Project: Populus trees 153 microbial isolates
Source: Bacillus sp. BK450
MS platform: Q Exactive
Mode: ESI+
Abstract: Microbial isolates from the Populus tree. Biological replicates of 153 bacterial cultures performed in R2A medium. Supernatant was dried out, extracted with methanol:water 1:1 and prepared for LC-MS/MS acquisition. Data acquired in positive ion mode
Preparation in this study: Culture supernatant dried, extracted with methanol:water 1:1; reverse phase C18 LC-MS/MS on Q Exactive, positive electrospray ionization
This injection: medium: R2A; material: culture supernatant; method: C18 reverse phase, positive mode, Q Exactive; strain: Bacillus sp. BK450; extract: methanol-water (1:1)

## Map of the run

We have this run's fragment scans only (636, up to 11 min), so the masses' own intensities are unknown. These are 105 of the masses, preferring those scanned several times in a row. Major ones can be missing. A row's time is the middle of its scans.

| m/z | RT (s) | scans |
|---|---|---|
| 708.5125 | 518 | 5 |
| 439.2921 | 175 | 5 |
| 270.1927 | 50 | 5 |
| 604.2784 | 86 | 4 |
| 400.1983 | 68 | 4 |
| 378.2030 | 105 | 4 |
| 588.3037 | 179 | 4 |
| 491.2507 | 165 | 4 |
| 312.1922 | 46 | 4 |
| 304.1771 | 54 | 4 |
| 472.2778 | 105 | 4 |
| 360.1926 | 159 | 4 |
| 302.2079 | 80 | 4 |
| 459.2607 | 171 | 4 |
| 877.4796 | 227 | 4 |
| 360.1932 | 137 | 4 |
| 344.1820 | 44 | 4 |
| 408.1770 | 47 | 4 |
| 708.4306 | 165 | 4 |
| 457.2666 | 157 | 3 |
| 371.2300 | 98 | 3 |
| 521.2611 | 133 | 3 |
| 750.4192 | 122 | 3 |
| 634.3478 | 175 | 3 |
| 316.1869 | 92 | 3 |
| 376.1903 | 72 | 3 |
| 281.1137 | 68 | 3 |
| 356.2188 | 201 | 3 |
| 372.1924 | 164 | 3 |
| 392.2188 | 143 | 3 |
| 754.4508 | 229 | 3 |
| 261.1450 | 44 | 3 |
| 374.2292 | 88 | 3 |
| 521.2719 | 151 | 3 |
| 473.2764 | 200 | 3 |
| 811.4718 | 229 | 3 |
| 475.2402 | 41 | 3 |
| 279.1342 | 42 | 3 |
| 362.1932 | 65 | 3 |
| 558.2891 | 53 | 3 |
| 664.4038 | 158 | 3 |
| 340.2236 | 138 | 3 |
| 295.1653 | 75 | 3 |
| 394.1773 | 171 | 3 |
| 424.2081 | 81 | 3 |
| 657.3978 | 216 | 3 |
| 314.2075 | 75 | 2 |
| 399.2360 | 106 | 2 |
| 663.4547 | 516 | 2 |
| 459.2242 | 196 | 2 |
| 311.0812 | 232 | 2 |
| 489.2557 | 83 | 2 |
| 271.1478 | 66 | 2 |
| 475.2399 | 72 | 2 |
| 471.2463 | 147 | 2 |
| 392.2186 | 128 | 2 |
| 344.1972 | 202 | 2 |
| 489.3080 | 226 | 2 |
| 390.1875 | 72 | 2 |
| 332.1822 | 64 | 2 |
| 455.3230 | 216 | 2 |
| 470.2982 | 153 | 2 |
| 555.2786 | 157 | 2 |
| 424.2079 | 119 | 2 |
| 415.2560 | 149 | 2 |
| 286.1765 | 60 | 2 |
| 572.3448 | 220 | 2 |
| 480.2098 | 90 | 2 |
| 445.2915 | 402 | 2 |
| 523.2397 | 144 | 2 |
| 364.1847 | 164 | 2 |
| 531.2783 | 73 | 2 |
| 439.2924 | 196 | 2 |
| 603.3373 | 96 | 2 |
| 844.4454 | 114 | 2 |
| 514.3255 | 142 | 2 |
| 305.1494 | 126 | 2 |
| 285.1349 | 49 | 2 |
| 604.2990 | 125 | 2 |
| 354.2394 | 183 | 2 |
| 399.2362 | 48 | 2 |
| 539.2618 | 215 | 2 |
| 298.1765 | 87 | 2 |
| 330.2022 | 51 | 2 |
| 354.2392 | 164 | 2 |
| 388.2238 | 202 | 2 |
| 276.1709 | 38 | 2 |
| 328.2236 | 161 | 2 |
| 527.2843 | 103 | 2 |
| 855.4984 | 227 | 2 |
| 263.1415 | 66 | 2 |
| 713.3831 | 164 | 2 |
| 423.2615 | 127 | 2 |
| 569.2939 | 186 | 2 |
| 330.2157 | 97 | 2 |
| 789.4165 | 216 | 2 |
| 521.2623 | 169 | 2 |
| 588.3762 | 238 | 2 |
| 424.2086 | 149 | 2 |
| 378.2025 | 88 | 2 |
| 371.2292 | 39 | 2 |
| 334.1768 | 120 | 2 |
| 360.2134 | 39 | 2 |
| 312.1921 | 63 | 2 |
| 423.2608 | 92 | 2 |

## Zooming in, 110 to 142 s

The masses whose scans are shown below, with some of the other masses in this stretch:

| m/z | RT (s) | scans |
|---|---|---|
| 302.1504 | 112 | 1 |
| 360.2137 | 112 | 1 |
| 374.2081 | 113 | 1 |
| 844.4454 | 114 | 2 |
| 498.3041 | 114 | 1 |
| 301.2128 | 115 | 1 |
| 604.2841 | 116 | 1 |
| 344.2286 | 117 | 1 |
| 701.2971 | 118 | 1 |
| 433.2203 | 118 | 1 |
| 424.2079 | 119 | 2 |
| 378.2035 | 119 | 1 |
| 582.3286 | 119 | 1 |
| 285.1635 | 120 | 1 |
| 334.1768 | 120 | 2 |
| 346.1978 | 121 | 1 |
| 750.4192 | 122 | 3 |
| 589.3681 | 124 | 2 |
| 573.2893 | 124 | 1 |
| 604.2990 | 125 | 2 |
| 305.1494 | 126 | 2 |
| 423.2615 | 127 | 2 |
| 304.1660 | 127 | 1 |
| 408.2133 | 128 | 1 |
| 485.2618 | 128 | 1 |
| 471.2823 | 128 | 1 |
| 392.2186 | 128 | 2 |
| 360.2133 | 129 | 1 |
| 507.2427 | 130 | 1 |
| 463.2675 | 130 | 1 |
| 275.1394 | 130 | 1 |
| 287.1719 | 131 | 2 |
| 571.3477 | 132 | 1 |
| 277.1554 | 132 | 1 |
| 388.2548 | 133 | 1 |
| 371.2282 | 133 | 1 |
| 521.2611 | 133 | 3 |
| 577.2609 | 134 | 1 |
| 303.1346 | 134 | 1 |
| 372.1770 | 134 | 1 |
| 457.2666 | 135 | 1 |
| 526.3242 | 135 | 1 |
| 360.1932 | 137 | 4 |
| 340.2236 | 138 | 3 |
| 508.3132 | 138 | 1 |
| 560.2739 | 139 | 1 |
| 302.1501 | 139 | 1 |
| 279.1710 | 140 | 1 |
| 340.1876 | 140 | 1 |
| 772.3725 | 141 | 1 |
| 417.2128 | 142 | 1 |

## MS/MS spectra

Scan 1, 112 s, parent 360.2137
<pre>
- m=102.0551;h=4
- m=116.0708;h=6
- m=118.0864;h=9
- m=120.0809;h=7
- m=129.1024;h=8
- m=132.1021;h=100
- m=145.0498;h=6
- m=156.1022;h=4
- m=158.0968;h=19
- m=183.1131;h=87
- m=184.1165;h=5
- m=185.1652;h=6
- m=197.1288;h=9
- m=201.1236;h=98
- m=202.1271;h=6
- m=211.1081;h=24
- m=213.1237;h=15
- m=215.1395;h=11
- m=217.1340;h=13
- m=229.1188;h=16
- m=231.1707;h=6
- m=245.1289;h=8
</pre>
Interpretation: Tentatively Glu-Val-Leu, CC(C)CC(NC(=O)C(NC(=O)C(N)CCC(=O)O)C(C)C)C(=O)O or a related isomer (C16H29N3O6, [M+H]+).
Peak formulas, by exact mass: 102.0551 C4H8NO2+; 116.0708 C5H10NO2+; 118.0864 C5H12NO2+; 120.0809 C8H10N+; 132.1021 C6H14NO2+; 145.0498 C6H9O4+; 156.1022 C8H14NO2+; 158.0968 C11H12N+; 183.1131 C9H15N2O2+; 185.1652 C10H21N2O+; 197.1288 C10H17N2O2+; 201.1236 C9H17N2O3+; 211.1081 C10H15N2O3+; 213.1237 C10H17N2O3+; 215.1395 C10H19N2O3+; 217.1340 C13H17N2O+; 229.1188 C10H17N2O4+; 231.1707 C11H23N2O3+; 245.1289 C14H17N2O2+

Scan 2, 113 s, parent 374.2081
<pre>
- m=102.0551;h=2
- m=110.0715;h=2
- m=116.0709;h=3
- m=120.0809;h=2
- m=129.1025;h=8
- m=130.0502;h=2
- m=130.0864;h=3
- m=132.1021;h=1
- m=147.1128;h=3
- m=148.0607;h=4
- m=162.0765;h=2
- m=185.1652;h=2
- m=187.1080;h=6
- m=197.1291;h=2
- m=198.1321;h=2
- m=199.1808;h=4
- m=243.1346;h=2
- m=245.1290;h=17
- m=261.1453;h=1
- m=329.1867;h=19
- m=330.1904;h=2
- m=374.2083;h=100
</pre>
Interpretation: Tentative composition C20H28N3O4+. Another ion of the same compound would help confirm this.
Peak formulas, by exact mass: 102.0551 C4H8NO2+; 110.0715 C5H8N3+; 116.0709 C5H10NO2+; 120.0809 C8H10N+; 130.0502 C5H8NO3+; 130.0864 C6H12NO2+; 132.1021 C6H14NO2+; 147.1128 C6H15N2O2+; 148.0607 C5H10NO4+; 162.0765 C6H12NO4+; 185.1652 C10H21N2O+; 187.1080 C8H15N2O3+; 197.1291 C10H17N2O2+; 199.1808 C11H23N2O+; 243.1346 C11H19N2O4+; 245.1290 C14H17N2O2+; 329.1867 C19H25N2O3+ (loss of CH3NO); 374.2083 C20H28N3O4+ precursor

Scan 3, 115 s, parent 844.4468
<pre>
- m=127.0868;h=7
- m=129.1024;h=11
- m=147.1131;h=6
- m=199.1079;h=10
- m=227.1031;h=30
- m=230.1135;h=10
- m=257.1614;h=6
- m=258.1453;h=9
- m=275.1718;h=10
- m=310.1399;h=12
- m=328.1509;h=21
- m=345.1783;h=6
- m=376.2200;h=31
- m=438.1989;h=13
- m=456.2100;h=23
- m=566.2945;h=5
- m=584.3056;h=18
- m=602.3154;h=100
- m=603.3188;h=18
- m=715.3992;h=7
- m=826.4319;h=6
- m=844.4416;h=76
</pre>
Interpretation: Fragments with one fitting formula: 147.1131 C6H15N2O2+, 127.0868 C6H11N2O+. Formula: undetermined. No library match.

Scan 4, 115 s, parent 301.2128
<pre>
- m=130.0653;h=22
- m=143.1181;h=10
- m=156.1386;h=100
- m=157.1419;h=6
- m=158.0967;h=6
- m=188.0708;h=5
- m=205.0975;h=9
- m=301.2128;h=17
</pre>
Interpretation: Ion C15H29N2O4+, likely [M+H]+ of C15H28N2O4; structure open.
Peak formulas, by exact mass: 130.0653 C9H8N+; 143.1181 C7H15N2O+; 156.1386 C9H18NO+; 158.0967 C11H12N+; 301.2128 C15H29N2O4+ precursor

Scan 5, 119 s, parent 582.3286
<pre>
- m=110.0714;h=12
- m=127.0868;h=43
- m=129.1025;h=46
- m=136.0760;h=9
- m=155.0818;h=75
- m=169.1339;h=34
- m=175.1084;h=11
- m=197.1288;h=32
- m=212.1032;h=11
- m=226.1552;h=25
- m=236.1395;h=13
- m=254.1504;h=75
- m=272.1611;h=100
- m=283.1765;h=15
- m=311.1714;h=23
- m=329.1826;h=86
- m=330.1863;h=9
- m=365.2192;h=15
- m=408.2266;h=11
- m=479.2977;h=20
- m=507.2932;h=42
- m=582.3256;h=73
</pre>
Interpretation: Tentative formulas, best first: C31H44N5O6+ 0.51. Top candidate: [M+H]+ of C31H43N5O6. Assuming C31H44N5O6+: assigned product ions: 365.2192 C18H29N4O4+, 329.1826 C14H25N4O5+, 311.1714 C14H23N4O4+, 283.1765 C13H23N4O3+, 272.1611 C12H22N3O4+, 254.1504 C12H20N3O3+, 236.1395 C12H18N3O2+, 226.1552 C11H20N3O2+, 212.1032 C9H14N3O3+, 197.1288 C10H17N2O2+, 175.1084 C7H15N2O3+, 169.1339 C9H17N2O+, 155.0818 C7H11N2O2+, 136.0760 C8H10NO+, 127.0868 C6H11N2O+, 110.0714 C5H8N3+. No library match.

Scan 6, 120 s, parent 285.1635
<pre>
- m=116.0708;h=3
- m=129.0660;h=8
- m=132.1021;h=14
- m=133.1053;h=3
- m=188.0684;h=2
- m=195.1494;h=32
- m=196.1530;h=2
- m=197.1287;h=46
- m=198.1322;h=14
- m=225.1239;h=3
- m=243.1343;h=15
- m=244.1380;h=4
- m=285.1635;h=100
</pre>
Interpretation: Fragments with one fitting formula: 132.1021 C6H14NO2+, 129.0660 C5H9N2O2+, 116.0708 C5H10NO2+. Formula: undetermined. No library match.

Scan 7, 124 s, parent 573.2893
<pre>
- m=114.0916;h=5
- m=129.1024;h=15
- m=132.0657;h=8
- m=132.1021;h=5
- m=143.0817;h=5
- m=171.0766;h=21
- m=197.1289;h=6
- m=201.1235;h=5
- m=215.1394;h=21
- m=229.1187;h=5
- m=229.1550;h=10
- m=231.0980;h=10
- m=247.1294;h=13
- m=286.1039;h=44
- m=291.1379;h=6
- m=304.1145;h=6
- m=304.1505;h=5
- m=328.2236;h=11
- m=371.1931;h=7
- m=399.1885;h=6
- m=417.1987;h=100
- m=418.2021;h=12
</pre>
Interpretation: Fragments with one fitting formula: 171.0766 C7H11N2O3+, 132.1021 C6H14NO2+, 132.0657 C5H10NO3+, 114.0916 C6H12NO+. Formula: undetermined. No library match.

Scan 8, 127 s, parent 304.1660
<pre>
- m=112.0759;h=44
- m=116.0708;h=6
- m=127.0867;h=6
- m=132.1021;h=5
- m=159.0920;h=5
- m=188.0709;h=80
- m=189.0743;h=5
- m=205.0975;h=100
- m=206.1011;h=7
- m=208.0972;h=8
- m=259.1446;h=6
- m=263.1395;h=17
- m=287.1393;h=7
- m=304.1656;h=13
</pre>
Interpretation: Tentatively Val-trp, CC(C)C(N)C(=O)NC(Cc1c[nH]c2ccccc12)C(=O)O or a related isomer (C16H21N3O3, [M+H]+). Class: Carboxylic acids and derivatives.
Peak formulas, by exact mass: 112.0759 C6H10NO+; 116.0708 C5H10NO2+; 127.0867 C6H11N2O+; 132.1021 C6H14NO2+; 159.0920 C10H11N2+; 188.0709 C11H10NO2+; 205.0975 C11H13N2O2+ (loss of C5H9NO); 208.0972 C11H14NO3+ (loss of C5H8N2); 259.1446 C15H19N2O2+ (loss of CH3NO); 263.1395 C14H19N2O3+ (loss of C2H3N); 287.1393 C16H19N2O3+ (loss of NH3); 304.1656 C16H22N3O3+ precursor

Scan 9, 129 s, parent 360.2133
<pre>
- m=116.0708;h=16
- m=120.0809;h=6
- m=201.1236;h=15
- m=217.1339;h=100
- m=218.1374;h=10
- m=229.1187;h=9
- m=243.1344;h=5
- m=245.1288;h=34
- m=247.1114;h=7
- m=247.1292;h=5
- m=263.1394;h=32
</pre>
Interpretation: Ion C16H30N3O6+, likely [M+H]+ of C16H29N3O6; structure open.
Peak formulas, by exact mass: 116.0708 C5H10NO2+; 120.0809 C8H10N+; 201.1236 C9H17N2O3+; 217.1339 C13H17N2O+; 229.1187 C10H17N2O4+; 243.1344 C11H19N2O4+; 245.1288 C14H17N2O2+; 247.1292 C10H19N2O5+; 263.1394 C14H19N2O3+

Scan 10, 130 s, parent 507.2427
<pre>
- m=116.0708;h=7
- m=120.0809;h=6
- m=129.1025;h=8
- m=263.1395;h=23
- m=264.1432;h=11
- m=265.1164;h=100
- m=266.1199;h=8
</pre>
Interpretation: Tentative composition C22H36N4NaO8+.
Peak formulas, by exact mass: 116.0708 C5H10NO2+; 120.0809 C8H10N+; 263.1395 C14H19N2O3+; 265.1164 C11H18N2NaO4+

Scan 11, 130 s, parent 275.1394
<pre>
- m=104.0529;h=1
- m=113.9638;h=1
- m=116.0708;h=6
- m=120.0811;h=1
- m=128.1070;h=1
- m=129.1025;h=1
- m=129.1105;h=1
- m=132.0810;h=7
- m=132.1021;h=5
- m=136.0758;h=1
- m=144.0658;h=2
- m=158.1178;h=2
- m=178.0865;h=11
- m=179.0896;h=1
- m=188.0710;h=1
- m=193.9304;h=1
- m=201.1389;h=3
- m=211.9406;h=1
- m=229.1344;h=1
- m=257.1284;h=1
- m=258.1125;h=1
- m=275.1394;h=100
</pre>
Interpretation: Ion C15H19N2O3+, likely [M+H]+ of C15H18N2O3; structure open. Class: Carboxylic acids and derivatives.
Chance of each structure for C15H18N2O3 [M+H]+: O=C(O)C1CCCN1C(=O)C1Cc2ccccc2CN1, p=0.12; O=C(O)C1Cc2ccccc2CN1C(=O)C1CCCN1, p=0.06; none of these, p=0.82
Peak formulas, by exact mass: 116.0708 C5H10NO2+; 120.0811 C8H10N+; 128.1070 C7H14NO+; 132.0810 C9H10N+; 132.1021 C6H14NO2+; 136.0758 C8H10NO+; 144.0658 C6H10NO3+; 178.0865 C10H12NO2+ (loss of C5H7NO); 188.0710 C11H10NO2+ (loss of C4H9NO); 201.1389 C13H17N2+ (loss of C2H2O3); 229.1344 C14H17N2O+ (loss of CH2O2); 257.1284 C15H17N2O2+ (loss of H2O); 258.1125 C15H16NO3+ (loss of NH3); 275.1394 C15H19N2O3+ precursor

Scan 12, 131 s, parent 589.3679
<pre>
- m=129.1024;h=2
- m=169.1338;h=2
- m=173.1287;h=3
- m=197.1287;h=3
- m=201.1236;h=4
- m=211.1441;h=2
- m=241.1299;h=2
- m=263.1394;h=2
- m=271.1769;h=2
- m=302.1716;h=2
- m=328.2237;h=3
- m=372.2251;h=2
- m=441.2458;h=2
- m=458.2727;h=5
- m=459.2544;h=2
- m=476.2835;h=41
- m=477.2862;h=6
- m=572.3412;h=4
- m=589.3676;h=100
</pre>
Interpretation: Ion C25H49N8O8+, likely [M+H]+ of C25H48N8O8; structure open.
Peak formulas, by exact mass: 169.1338 C9H17N2O+; 173.1287 C8H17N2O2+; 197.1287 C10H17N2O2+; 201.1236 C9H17N2O3+; 211.1441 C11H19N2O2+; 241.1299 C10H17N4O3+; 263.1394 C14H19N2O3+; 271.1769 C12H23N4O3+; 302.1716 C13H24N3O5+; 328.2237 C16H30N3O4+; 372.2251 C16H30N5O5+; 441.2458 C19H33N6O6+; 458.2727 C19H36N7O6+; 476.2835 C19H38N7O7+; 572.3412 C25H46N7O8+ (loss of NH3); 589.3676 C25H49N8O8+ precursor

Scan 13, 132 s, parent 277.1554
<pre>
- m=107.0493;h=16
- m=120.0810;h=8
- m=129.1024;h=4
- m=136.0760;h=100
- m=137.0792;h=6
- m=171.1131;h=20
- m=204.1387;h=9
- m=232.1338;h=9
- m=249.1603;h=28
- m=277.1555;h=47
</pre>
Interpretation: Ion formula C15H21N2O3+; adduct and structure open. Class: Carboxylic acids and derivatives.
Peak formulas, by exact mass: 107.0493 C7H7O+; 120.0810 C8H10N+; 136.0760 C8H10NO+; 171.1131 C8H15N2O2+; 204.1387 C13H18NO+ (loss of C2H3NO2); 232.1338 C14H18NO2+ (loss of CH3NO); 249.1603 C14H21N2O2+ (loss of CO); 277.1555 C15H21N2O3+ precursor

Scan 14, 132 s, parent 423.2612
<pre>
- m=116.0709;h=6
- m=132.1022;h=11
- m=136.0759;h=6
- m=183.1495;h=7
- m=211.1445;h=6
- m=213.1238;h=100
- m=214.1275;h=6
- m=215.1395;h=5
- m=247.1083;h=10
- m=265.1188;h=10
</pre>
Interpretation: Ion C21H35N4O5+, likely [M+H]+ of C21H34N4O5; structure open. Class: Polypeptides.
Peak formulas, by exact mass: 116.0709 C5H10NO2+; 132.1022 C6H14NO2+; 136.0759 C8H10NO+; 183.1495 C10H19N2O+; 211.1445 C11H19N2O2+; 213.1238 C10H17N2O3+; 215.1395 C10H19N2O3+; 247.1083 C13H15N2O3+; 265.1188 C13H17N2O4+

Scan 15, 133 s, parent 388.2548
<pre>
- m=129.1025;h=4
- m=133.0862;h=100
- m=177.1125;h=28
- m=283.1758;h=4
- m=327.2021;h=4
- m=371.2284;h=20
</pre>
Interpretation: C16H34O9, seen as [M+NH4]+; assigned to Octaethylene glycol, OCCOCCOCCOCCOCCOCCOCCOCCO. Class: Organooxygen compounds.
Chance of each structure for C16H34O9 [M+NH4]+: Octaethylene glycol, OCCOCCOCCOCCOCCOCCOCCOCCO, p=0.91; none of these, p=0.09
Peak formulas, by exact mass: 133.0862 C6H13O3+ from *CCOCCOCCO; 177.1125 C8H17O4+ from *CCOCCOCCOCCO; 283.1758 C12H27O7+ from *OCCOCCOCCOCCOCCOCCO; 327.2021 C14H31O8+ from *OCCOCCOCCOCCOCCOCCOCCO; 371.2284 C16H35O9+ (loss of NH3)

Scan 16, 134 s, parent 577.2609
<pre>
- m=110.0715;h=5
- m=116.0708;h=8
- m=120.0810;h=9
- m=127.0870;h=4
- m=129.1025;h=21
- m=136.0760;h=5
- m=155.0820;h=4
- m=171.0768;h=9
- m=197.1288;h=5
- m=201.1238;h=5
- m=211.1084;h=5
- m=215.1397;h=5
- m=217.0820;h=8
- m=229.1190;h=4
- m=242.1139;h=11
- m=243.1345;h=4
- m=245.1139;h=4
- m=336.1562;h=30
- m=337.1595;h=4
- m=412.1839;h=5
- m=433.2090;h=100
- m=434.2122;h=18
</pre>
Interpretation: Fragments with one fitting formula: 171.0768 C7H11N2O3+, 136.0760 C8H10NO+, 120.0810 C8H10N+, 116.0708 C5H10NO2+, 110.0715 C5H8N3+. Formula: undetermined. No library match.

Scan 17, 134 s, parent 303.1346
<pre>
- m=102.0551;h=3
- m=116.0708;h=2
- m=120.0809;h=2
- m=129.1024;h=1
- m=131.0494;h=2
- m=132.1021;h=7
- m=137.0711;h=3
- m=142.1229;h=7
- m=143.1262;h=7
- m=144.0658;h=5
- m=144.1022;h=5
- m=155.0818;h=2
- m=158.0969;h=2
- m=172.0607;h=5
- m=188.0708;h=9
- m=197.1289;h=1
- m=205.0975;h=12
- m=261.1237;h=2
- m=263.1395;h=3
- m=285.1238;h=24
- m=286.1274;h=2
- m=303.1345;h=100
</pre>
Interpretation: Ion C16H19N2O4+; neutral C16H18N2O4, RDBE 9; structure open.
Peak formulas, by exact mass: 102.0551 C4H8NO2+; 116.0708 C5H10NO2+; 120.0809 C8H10N+; 131.0494 C9H7O+; 132.1021 C6H14NO2+; 137.0711 C7H9N2O+; 144.0658 C6H10NO3+; 144.1022 C7H14NO2+; 155.0818 C7H11N2O2+; 158.0969 C11H12N+; 172.0607 C7H10NO4+; 188.0708 C11H10NO2+; 205.0975 C11H13N2O2+ (loss of C5H6O2); 261.1237 C14H17N2O3+ (loss of C2H2O); 285.1238 C16H17N2O3+ (loss of H2O); 303.1345 C16H19N2O4+ precursor

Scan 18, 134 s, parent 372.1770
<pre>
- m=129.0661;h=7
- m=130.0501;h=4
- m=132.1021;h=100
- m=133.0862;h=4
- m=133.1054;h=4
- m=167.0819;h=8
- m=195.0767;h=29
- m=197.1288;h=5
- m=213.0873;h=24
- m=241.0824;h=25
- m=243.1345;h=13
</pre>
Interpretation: Ion C16H26N3O7+, likely [M+H]+ of C16H25N3O7; structure open.
Chance of each structure: Glu-Glu-Ile, CCC(C)C(NC(=O)C(CCC(=O)O)NC(=O)C(N)CCC(=O)O)C(=O)O as [M+H-H2O]+, p=0.05; Glu-Glu-Leu, CC(C)CC(NC(=O)C(CCC(=O)O)NC(=O)C(N)CCC(=O)O)C(=O)O as [M+H-H2O]+, p=0.04; CCC(C)C(NC(=O)C(CCC(=O)O)NC(=O)C1CCC(=O)N1)C(=O)O as [M+H]+ (in silico), p=0.04; none of these, p=0.87
Peak formulas, by exact mass: 129.0661 C5H9N2O2+; 130.0501 C5H8NO3+; 132.1021 C6H14NO2+; 133.0862 C6H13O3+; 167.0819 C8H11N2O2+; 195.0767 C9H11N2O3+; 197.1288 C10H17N2O2+; 213.0873 C9H13N2O4+; 241.0824 C10H13N2O5+; 243.1345 C11H19N2O4+

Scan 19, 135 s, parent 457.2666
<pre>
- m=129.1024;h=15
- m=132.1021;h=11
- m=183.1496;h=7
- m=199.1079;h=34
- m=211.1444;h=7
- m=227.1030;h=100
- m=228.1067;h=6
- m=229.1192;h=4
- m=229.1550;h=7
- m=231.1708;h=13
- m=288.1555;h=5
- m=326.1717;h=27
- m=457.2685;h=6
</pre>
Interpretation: Ion C21H37N4O7+, likely [M+H]+ of C21H36N4O7; structure open.
Peak formulas, by exact mass: 132.1021 C6H14NO2+; 183.1496 C10H19N2O+; 199.1079 C9H15N2O3+; 211.1444 C11H19N2O2+; 227.1030 C10H15N2O4+; 229.1192 C10H17N2O4+; 229.1550 C11H21N2O3+; 231.1708 C11H23N2O3+; 288.1555 C12H22N3O5+; 326.1717 C15H24N3O5+; 457.2685 C21H37N4O7+ precursor

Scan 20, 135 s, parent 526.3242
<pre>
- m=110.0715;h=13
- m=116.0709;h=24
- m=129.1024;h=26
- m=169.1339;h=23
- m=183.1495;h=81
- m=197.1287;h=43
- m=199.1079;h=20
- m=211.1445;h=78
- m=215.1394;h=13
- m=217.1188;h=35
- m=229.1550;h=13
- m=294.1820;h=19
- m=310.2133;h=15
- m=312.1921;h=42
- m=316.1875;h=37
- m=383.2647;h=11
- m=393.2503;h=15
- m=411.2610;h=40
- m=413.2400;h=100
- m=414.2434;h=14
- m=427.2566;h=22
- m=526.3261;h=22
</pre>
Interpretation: Ion C25H44N5O7+, likely [M+H]+ of C25H43N5O7; structure open. Class: Polypeptides.
Peak formulas, by exact mass: 110.0715 C5H8N3+; 116.0709 C5H10NO2+; 169.1339 C9H17N2O+; 183.1495 C10H19N2O+; 197.1287 C10H17N2O2+; 199.1079 C9H15N2O3+; 211.1445 C11H19N2O2+; 215.1394 C10H19N2O3+; 217.1188 C9H17N2O4+; 229.1550 C11H21N2O3+; 294.1820 C15H24N3O3+; 310.2133 C16H28N3O3+; 312.1921 C15H26N3O4+; 316.1875 C14H26N3O5+; 383.2647 C19H35N4O4+; 393.2503 C20H33N4O4+; 411.2610 C20H35N4O5+; 413.2400 C19H33N4O6+; 427.2566 C20H35N4O6+ (loss of C5H9NO); 526.3261 C25H44N5O7+ precursor

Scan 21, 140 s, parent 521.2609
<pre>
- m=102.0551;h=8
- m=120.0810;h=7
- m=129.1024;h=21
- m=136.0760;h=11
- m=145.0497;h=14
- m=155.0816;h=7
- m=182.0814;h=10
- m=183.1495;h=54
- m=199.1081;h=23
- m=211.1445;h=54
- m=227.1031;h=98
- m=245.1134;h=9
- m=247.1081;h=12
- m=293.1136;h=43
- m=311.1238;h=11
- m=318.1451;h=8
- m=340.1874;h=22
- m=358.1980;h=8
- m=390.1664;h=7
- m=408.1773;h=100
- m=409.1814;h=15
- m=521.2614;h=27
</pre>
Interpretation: Ion C25H37N4O8+, likely [M+H]+ of C25H36N4O8; structure open. Class: Polypeptides.
Peak formulas, by exact mass: 102.0551 C4H8NO2+; 120.0810 C8H10N+; 136.0760 C8H10NO+; 145.0497 C6H9O4+; 155.0816 C7H11N2O2+; 182.0814 C9H12NO3+; 183.1495 C10H19N2O+; 199.1081 C9H15N2O3+; 211.1445 C11H19N2O2+; 227.1031 C10H15N2O4+; 245.1134 C10H17N2O5+; 247.1081 C13H15N2O3+; 293.1136 C14H17N2O5+; 311.1238 C14H19N2O6+; 318.1451 C16H20N3O4+; 340.1874 C16H26N3O5+; 358.1980 C16H28N3O6+; 390.1664 C19H24N3O6+; 408.1773 C19H26N3O7+; 521.2614 C25H37N4O8+ precursor

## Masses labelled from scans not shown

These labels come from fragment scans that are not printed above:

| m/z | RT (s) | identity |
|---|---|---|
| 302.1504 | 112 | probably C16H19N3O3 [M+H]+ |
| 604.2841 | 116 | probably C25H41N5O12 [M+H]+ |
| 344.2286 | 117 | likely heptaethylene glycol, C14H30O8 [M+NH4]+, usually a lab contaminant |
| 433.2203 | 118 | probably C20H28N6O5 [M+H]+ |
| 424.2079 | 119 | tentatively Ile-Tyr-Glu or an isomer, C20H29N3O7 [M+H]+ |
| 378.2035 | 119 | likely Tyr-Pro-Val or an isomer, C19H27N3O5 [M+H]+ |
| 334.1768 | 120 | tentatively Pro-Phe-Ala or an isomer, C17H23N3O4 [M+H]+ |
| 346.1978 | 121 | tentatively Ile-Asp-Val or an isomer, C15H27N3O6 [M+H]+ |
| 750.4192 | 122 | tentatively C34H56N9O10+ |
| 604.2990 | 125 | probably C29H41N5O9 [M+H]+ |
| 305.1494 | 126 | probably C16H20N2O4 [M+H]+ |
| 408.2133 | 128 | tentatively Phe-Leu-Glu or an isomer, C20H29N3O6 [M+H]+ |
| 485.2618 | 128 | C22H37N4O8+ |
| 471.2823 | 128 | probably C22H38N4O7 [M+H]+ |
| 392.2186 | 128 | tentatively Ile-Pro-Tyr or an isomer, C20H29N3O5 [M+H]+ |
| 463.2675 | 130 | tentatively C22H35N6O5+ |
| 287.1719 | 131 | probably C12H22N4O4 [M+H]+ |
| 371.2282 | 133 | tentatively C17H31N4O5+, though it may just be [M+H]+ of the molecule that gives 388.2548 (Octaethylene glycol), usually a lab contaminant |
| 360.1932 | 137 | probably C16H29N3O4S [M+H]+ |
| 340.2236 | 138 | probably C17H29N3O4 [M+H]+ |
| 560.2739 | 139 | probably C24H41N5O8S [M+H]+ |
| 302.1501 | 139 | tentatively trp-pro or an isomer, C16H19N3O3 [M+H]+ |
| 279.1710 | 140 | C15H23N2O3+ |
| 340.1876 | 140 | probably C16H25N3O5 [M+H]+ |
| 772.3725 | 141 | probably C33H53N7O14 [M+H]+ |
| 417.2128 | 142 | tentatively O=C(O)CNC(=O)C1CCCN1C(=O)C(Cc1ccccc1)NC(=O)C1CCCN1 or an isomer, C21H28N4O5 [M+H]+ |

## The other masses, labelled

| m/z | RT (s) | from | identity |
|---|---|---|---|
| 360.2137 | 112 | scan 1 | tentatively Glu-Val-Leu or an isomer, C16H29N3O6 [M+H]+ |
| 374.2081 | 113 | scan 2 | tentatively C20H28N3O4+ |
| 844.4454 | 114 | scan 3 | not assigned |
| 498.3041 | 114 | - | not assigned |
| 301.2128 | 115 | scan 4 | probably C15H28N2O4 [M+H]+ |
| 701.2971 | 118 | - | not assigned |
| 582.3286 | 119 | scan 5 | not assigned |
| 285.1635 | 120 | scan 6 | not assigned |
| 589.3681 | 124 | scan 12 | probably C25H48N8O8 [M+H]+ |
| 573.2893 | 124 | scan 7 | not assigned |
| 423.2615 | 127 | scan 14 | probably C21H34N4O5 [M+H]+ |
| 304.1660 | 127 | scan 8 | tentatively Val-trp or an isomer, C16H21N3O3 [M+H]+ |
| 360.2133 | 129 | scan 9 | probably C16H29N3O6 [M+H]+ |
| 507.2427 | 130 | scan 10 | tentatively C22H36N4NaO8+ |
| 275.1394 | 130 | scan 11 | probably C15H18N2O3 [M+H]+ |
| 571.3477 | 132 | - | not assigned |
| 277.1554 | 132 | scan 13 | C15H21N2O3+ |
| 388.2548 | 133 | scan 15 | Octaethylene glycol, C16H34O9 [M+NH4]+, usually a lab contaminant |
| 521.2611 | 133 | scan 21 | probably C25H36N4O8 [M+H]+ |
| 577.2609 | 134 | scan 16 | not assigned |
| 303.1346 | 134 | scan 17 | C16H19N2O4+ |
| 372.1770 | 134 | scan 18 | probably C16H25N3O7 [M+H]+ |
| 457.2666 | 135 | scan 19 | probably C21H36N4O7 [M+H]+ |
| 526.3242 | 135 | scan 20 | probably C25H43N5O7 [M+H]+ |
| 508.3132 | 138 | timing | probably [M+H-H2O]+ of the molecule that gives 526.3242 (C25H43N5O7) |

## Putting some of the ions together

- At 135 s, 2 masses probably come from one molecule, C25H43N5O7: 526.3242 [M+H]+ and 508.3132 [M+H-H2O]+.